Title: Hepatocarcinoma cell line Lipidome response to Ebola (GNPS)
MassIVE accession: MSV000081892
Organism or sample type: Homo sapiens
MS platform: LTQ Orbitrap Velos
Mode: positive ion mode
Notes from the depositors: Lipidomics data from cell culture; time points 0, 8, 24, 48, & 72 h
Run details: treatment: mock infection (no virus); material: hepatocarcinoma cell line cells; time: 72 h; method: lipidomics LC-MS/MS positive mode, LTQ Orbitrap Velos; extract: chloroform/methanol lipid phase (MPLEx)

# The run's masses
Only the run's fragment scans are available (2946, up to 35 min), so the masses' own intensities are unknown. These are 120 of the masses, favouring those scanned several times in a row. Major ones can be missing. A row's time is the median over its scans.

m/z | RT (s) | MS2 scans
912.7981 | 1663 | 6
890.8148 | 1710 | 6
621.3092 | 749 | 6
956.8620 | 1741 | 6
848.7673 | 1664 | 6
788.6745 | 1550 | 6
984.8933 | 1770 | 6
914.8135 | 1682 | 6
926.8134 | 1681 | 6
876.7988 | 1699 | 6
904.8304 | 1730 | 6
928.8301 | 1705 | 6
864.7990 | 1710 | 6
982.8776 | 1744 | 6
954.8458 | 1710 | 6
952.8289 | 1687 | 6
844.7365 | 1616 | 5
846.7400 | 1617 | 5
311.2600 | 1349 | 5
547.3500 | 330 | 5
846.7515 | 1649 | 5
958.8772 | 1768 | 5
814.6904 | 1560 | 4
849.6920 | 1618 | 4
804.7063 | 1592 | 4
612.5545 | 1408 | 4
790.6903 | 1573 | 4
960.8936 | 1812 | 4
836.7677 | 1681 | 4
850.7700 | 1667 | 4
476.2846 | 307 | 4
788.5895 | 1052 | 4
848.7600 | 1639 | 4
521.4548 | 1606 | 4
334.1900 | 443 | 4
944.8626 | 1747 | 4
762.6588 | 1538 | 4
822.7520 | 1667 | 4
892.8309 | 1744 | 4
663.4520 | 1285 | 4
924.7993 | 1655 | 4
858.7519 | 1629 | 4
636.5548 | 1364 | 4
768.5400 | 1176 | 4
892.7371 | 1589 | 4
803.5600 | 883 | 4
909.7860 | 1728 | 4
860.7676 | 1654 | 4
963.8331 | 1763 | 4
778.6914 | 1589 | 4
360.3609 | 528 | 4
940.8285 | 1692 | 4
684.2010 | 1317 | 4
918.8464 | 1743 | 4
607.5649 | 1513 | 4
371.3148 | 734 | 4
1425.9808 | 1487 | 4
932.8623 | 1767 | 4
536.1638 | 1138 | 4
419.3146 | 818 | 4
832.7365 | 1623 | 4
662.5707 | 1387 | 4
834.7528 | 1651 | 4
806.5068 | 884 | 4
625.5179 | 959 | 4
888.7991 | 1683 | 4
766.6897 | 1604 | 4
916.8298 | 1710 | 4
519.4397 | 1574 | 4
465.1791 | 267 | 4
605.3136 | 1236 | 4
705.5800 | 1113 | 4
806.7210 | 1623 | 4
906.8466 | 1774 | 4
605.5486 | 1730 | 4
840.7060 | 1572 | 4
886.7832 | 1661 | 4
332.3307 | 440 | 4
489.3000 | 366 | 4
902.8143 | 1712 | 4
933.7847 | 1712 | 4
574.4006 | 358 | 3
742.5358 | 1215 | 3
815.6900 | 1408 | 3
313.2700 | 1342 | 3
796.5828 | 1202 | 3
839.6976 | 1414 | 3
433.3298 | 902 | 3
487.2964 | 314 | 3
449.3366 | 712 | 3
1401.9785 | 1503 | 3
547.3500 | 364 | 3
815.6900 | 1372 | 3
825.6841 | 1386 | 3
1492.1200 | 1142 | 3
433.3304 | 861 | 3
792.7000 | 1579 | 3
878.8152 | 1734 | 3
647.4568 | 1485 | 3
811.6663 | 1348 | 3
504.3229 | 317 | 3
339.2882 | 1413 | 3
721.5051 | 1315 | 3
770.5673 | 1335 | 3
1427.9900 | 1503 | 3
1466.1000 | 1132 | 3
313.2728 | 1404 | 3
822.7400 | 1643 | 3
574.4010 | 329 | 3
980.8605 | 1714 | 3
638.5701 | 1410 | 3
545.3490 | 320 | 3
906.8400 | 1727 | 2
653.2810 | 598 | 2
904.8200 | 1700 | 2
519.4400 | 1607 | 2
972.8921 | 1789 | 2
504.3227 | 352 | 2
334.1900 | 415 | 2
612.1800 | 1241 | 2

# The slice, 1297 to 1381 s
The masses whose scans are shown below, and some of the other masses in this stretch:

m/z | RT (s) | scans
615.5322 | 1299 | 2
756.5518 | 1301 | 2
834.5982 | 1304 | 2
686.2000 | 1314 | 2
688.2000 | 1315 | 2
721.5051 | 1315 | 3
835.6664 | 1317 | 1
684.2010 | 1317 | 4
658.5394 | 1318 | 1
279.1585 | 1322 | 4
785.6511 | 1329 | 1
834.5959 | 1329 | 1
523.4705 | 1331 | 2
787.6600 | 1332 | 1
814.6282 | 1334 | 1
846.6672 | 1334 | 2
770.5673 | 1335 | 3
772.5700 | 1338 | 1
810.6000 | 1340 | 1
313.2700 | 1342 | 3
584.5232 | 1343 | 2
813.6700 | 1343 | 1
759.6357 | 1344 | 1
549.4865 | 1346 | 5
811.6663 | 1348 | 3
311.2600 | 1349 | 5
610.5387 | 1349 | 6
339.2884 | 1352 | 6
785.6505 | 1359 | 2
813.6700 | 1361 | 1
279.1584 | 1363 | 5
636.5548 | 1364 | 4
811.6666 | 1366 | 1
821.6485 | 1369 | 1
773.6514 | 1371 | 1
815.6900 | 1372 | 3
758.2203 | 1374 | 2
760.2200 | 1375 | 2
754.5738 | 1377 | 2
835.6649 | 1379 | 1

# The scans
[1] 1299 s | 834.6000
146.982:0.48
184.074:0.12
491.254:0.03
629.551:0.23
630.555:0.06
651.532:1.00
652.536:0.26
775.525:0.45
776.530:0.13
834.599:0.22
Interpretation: Ion formula probably C46H86NNaO8P+. Confidence 0.59.

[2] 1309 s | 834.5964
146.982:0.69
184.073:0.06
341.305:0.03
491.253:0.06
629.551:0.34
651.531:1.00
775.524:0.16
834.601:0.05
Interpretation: Losses from the precursor: C3H9N to 775.524. Ion formula probably C46H86NNaO8P+. Confidence 0.59.

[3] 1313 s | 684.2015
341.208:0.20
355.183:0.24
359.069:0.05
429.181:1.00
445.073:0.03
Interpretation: Likely siloxane background ion. This scan alone may not settle the call. Confidence 0.93.

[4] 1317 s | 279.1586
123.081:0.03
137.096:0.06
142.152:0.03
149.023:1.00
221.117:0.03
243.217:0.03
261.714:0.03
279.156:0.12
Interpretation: C16H23O4+; most likely C16H22O4 as [M+H]+. No structure assigned. Confidence 0.96. Likely class: Benzene and substituted derivatives.

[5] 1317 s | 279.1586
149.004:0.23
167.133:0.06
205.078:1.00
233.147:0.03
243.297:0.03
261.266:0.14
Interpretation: The ion is C16H23O4+. This scan alone may not settle the call. Much of the strong signal is not assigned to this ion.

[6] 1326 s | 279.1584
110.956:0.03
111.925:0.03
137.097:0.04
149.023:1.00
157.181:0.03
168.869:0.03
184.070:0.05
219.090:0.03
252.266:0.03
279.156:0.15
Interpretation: C16H23O4+; most likely C16H22O4 as [M+H]+. No structure assigned. Confidence 0.97.

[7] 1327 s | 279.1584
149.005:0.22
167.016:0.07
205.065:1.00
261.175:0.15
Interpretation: The ion is C16H23O4+. This scan alone may not settle the call. Much of the strong signal is not assigned to this ion.

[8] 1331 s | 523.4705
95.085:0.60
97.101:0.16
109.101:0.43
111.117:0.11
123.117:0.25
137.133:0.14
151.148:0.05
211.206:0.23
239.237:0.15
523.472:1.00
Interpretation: The ion is C33H63O4+. Confidence 0.96. Likely class: Glycerolipids.

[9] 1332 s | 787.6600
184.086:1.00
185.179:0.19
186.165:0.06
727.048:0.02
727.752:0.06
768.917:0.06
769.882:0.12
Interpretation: Tentatively the lipid SM 40:2;O2 (C45H89N2O6P, [M+H]+). What was isolated is the M+2 isotope of that ion. Confidence 0.50.

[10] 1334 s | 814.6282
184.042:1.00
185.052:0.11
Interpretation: The ion is C46H89NO8P+. This scan alone may not settle the call. Much of the strong signal is not assigned to this ion.

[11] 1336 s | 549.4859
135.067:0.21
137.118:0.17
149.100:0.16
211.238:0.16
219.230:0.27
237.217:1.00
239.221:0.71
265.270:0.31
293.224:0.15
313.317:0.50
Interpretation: The ion is C35H65O4+. This scan alone may not settle the call. Much of the strong signal is not assigned to this ion.

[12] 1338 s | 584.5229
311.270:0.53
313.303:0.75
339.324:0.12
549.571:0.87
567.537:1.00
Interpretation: Ion formula probably C35H70NO5+. Much of the strong signal is not assigned to this ion.

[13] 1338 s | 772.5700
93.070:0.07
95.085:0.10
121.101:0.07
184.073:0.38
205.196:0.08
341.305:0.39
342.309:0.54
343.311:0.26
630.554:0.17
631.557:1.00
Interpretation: Small ions: 121.101 C9H13+, 95.085 C7H11+, 93.070 C7H9+. No confident formula. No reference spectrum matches.

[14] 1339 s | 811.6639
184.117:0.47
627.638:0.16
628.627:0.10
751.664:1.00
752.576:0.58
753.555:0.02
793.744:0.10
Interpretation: The ion is C47H92N2O6P+. This scan alone may not settle the call.

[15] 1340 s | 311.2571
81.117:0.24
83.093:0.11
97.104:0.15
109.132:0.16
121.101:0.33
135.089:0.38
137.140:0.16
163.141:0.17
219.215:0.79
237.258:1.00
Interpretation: Losses from the precursor: C2H2O3 to 237.258. Ion formula probably C19H35O3+. Much of the strong signal is not assigned to this ion.

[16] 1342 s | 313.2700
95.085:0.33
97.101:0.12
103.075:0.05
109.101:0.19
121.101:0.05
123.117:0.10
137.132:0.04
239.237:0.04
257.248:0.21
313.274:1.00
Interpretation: Small ions: 109.101 C8H13+, 103.075 C5H11O2+, 97.101 C7H13+, 95.085 C7H11+. No confident formula. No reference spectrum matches.

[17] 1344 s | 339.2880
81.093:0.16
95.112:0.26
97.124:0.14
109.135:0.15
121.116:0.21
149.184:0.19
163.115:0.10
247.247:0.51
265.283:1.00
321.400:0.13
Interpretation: Ion formula probably C21H39O3+. This scan alone may not settle the call. Much of the strong signal is not assigned to this ion.

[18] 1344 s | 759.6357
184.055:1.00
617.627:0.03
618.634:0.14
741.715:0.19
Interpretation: Ion formula probably C43H88N2O6P+. This scan alone may not settle the call. Much of the strong signal is not assigned to this ion.

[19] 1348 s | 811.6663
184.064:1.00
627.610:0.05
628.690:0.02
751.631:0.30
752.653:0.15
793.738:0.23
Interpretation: Probably SM 42:3;O2, C47H91N2O6P, as [M+H]+. This scan alone may not settle the call. Confidence 0.81.

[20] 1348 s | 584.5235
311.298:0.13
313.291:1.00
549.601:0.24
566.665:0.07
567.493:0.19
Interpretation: Ion formula probably C35H70NO5+.

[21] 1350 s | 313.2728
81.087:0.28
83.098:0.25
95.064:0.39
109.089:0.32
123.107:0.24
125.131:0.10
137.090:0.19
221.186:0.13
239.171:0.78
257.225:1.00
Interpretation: Ion formula probably C19H37O3+. This scan alone may not settle the call. Much of the strong signal is not assigned to this ion.

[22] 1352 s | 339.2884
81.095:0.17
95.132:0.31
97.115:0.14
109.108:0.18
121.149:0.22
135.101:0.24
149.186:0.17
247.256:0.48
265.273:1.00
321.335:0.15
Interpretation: The ion is C21H39O3+. This scan alone may not settle the call. Much of the strong signal is not assigned to this ion.

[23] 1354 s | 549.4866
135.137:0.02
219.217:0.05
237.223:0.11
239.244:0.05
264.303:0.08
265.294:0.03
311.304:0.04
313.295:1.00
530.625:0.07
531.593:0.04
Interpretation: The ion is C35H65O4+. This scan alone may not settle the call. Much of the strong signal is not assigned to this ion.

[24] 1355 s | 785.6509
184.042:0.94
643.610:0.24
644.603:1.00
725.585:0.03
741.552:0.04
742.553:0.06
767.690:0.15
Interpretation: Probably SM 40:2;O2, C45H89N2O6P, as [M+H]+.

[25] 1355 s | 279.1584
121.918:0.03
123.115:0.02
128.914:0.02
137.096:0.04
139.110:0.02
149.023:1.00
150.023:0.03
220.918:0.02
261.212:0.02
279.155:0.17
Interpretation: C16H23O4+; most likely C16H22O4 as [M+H]+. No structure assigned. Confidence 0.90. Likely class: Benzene and substituted derivatives. This scan alone may not settle the call.
Possible structures for C16H22O4 [M+H]+ (probability):
Dibutyl phthalate, CCCCOC(=O)c1ccccc1C(=O)OCCCC, p=0.29
Diisobutyl phthalate, CC(C)COC(=O)c1ccccc1C(=O)OCC(C)C, p=0.06
Octyl hydrogen phthalate, CCCCCCCCOC(=O)c1ccccc1C(=O)O, p=0.05
other, p=0.60

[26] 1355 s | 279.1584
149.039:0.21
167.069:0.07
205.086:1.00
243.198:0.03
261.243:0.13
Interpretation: C16H23O4+; most likely C16H22O4 as [M+H]+. No structure assigned. Confidence 0.75. Likely class: Benzene and substituted derivatives. This scan alone may not settle the call.
Possible structures for C16H22O4 [M+H]+ (probability):
Dibutyl phthalate, CCCCOC(=O)c1ccccc1C(=O)OCCCC, p=0.25
Diisobutyl phthalate, CC(C)COC(=O)c1ccccc1C(=O)OCC(C)C, p=0.07
Octyl hydrogen phthalate, CCCCCCCCOC(=O)c1ccccc1C(=O)O, p=0.06
other, p=0.62

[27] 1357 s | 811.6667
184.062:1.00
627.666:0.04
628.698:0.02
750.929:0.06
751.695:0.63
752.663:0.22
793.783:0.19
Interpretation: Ion formula probably C47H92N2O6P+. This scan alone may not settle the call.

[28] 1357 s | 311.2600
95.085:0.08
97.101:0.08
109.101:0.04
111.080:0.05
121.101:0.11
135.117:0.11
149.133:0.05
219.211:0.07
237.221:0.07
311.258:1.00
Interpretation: Small ions: 135.117 C10H15+, 121.101 C9H13+, 111.080 C7H11O+, 97.101 C7H13+, 95.085 C7H11+. No confident formula. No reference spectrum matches.

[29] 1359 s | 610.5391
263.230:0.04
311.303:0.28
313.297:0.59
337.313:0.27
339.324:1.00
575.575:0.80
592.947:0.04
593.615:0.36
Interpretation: The ion is C37H72NO5+. This scan alone may not settle the call.

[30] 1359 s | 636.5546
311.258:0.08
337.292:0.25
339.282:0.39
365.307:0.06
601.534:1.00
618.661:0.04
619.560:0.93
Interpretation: Ion formula probably C39H74NO5+. This scan alone may not settle the call. Much of the strong signal is not assigned to this ion.

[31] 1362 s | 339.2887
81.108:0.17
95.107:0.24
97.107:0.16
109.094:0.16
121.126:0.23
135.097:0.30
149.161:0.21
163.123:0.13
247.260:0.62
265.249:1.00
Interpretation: Ion formula probably C21H39O3+. This scan alone may not settle the call. Much of the strong signal is not assigned to this ion.

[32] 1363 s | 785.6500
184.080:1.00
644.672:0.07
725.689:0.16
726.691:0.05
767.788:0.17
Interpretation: Ion formula probably C45H90N2O6P+. This scan alone may not settle the call.

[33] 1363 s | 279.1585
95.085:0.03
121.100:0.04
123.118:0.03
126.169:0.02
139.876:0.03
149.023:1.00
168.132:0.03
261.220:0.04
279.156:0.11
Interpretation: [M+H]+ of C16H22O4; a weak lead is Dibutyl phthalate, CCCCOC(=O)c1ccccc1C(=O)OCCCC or something close to it. Confidence 0.51.

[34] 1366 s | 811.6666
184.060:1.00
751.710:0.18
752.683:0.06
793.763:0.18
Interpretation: The ion is C47H92N2O6P+. This scan alone may not settle the call.

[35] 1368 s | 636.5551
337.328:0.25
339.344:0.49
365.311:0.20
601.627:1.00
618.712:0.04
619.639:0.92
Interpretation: Likely inorganic or metal-containing ion. This scan alone may not settle the call. Confidence 0.78.

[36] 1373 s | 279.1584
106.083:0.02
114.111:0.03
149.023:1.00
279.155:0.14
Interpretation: C16H23O4+; most likely C16H22O4 as [M+H]+. No structure assigned. Confidence 0.77. Likely class: Benzene and substituted derivatives.
Possible structures for C16H22O4 [M+H]+ (probability):
Dibutyl phthalate, CCCCOC(=O)c1ccccc1C(=O)OCCCC, p=0.27
Octyl hydrogen phthalate, CCCCCCCCOC(=O)c1ccccc1C(=O)O, p=0.08
Diisobutyl phthalate, CC(C)COC(=O)c1ccccc1C(=O)OCC(C)C, p=0.07
other, p=0.58

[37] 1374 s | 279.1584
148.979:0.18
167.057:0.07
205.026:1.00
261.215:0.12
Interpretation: The ion is C16H23O4+. This scan alone may not settle the call. Much of the strong signal is not assigned to this ion.

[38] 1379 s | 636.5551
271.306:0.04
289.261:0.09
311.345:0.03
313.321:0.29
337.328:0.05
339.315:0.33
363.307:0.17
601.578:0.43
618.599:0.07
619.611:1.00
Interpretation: Likely inorganic or metal-containing ion. Confidence 0.80.

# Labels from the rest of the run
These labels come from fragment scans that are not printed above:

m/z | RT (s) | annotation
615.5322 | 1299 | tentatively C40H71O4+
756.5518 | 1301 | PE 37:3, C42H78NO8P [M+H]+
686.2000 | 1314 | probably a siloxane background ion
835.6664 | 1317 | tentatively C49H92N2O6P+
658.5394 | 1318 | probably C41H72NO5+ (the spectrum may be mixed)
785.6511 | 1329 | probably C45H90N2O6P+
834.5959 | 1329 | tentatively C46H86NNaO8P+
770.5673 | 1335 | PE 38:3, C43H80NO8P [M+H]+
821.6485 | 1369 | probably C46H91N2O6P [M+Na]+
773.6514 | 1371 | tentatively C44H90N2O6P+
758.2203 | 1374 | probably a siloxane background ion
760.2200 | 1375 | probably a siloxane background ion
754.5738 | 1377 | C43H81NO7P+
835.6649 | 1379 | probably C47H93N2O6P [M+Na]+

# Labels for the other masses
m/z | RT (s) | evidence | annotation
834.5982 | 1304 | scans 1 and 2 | tentatively C46H86NNaO8P+
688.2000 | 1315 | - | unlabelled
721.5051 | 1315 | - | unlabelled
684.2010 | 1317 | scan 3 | probably a siloxane background ion
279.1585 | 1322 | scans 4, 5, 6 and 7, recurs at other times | probably C16H22O4 [M+H]+ (perhaps background, or a peak's tail)
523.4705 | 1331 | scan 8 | C33H63O4+
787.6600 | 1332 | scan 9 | perhaps an isotope peak of C45H90N2O6P+
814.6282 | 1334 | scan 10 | probably C46H89NO8P+ (the spectrum may be mixed)
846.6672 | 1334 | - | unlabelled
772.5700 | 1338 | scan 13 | unlabelled
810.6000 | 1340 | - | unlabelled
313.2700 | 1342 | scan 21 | tentatively C19H37O3+ (the spectrum may be mixed)
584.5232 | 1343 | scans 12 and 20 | tentatively C35H70NO5+ (the spectrum may be mixed)
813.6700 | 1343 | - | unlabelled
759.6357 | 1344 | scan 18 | tentatively C43H88N2O6P+ (the spectrum may be mixed)
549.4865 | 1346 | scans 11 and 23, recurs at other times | probably C35H65O4+ (the spectrum may be mixed) (perhaps background, or a peak's tail)
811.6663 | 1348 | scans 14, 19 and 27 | likely SM 42:3;O2, C47H91N2O6P [M+H]+
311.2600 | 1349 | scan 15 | tentatively C19H35O3+ (the spectrum may be mixed)
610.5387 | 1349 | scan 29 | probably C37H72NO5+
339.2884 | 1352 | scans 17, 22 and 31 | tentatively C21H39O3+ (the spectrum may be mixed)
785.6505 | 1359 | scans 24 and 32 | likely SM 40:2;O2, C45H89N2O6P [M+H]+
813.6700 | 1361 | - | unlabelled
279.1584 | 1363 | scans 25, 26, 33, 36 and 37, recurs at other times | tentatively Dibutyl phthalate or an isomer, C16H22O4 [M+H]+, usually a lab contaminant (perhaps background, or a peak's tail)
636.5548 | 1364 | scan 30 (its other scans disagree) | tentatively C39H74NO5+ (the spectrum may be mixed)
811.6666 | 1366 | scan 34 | probably C47H92N2O6P+
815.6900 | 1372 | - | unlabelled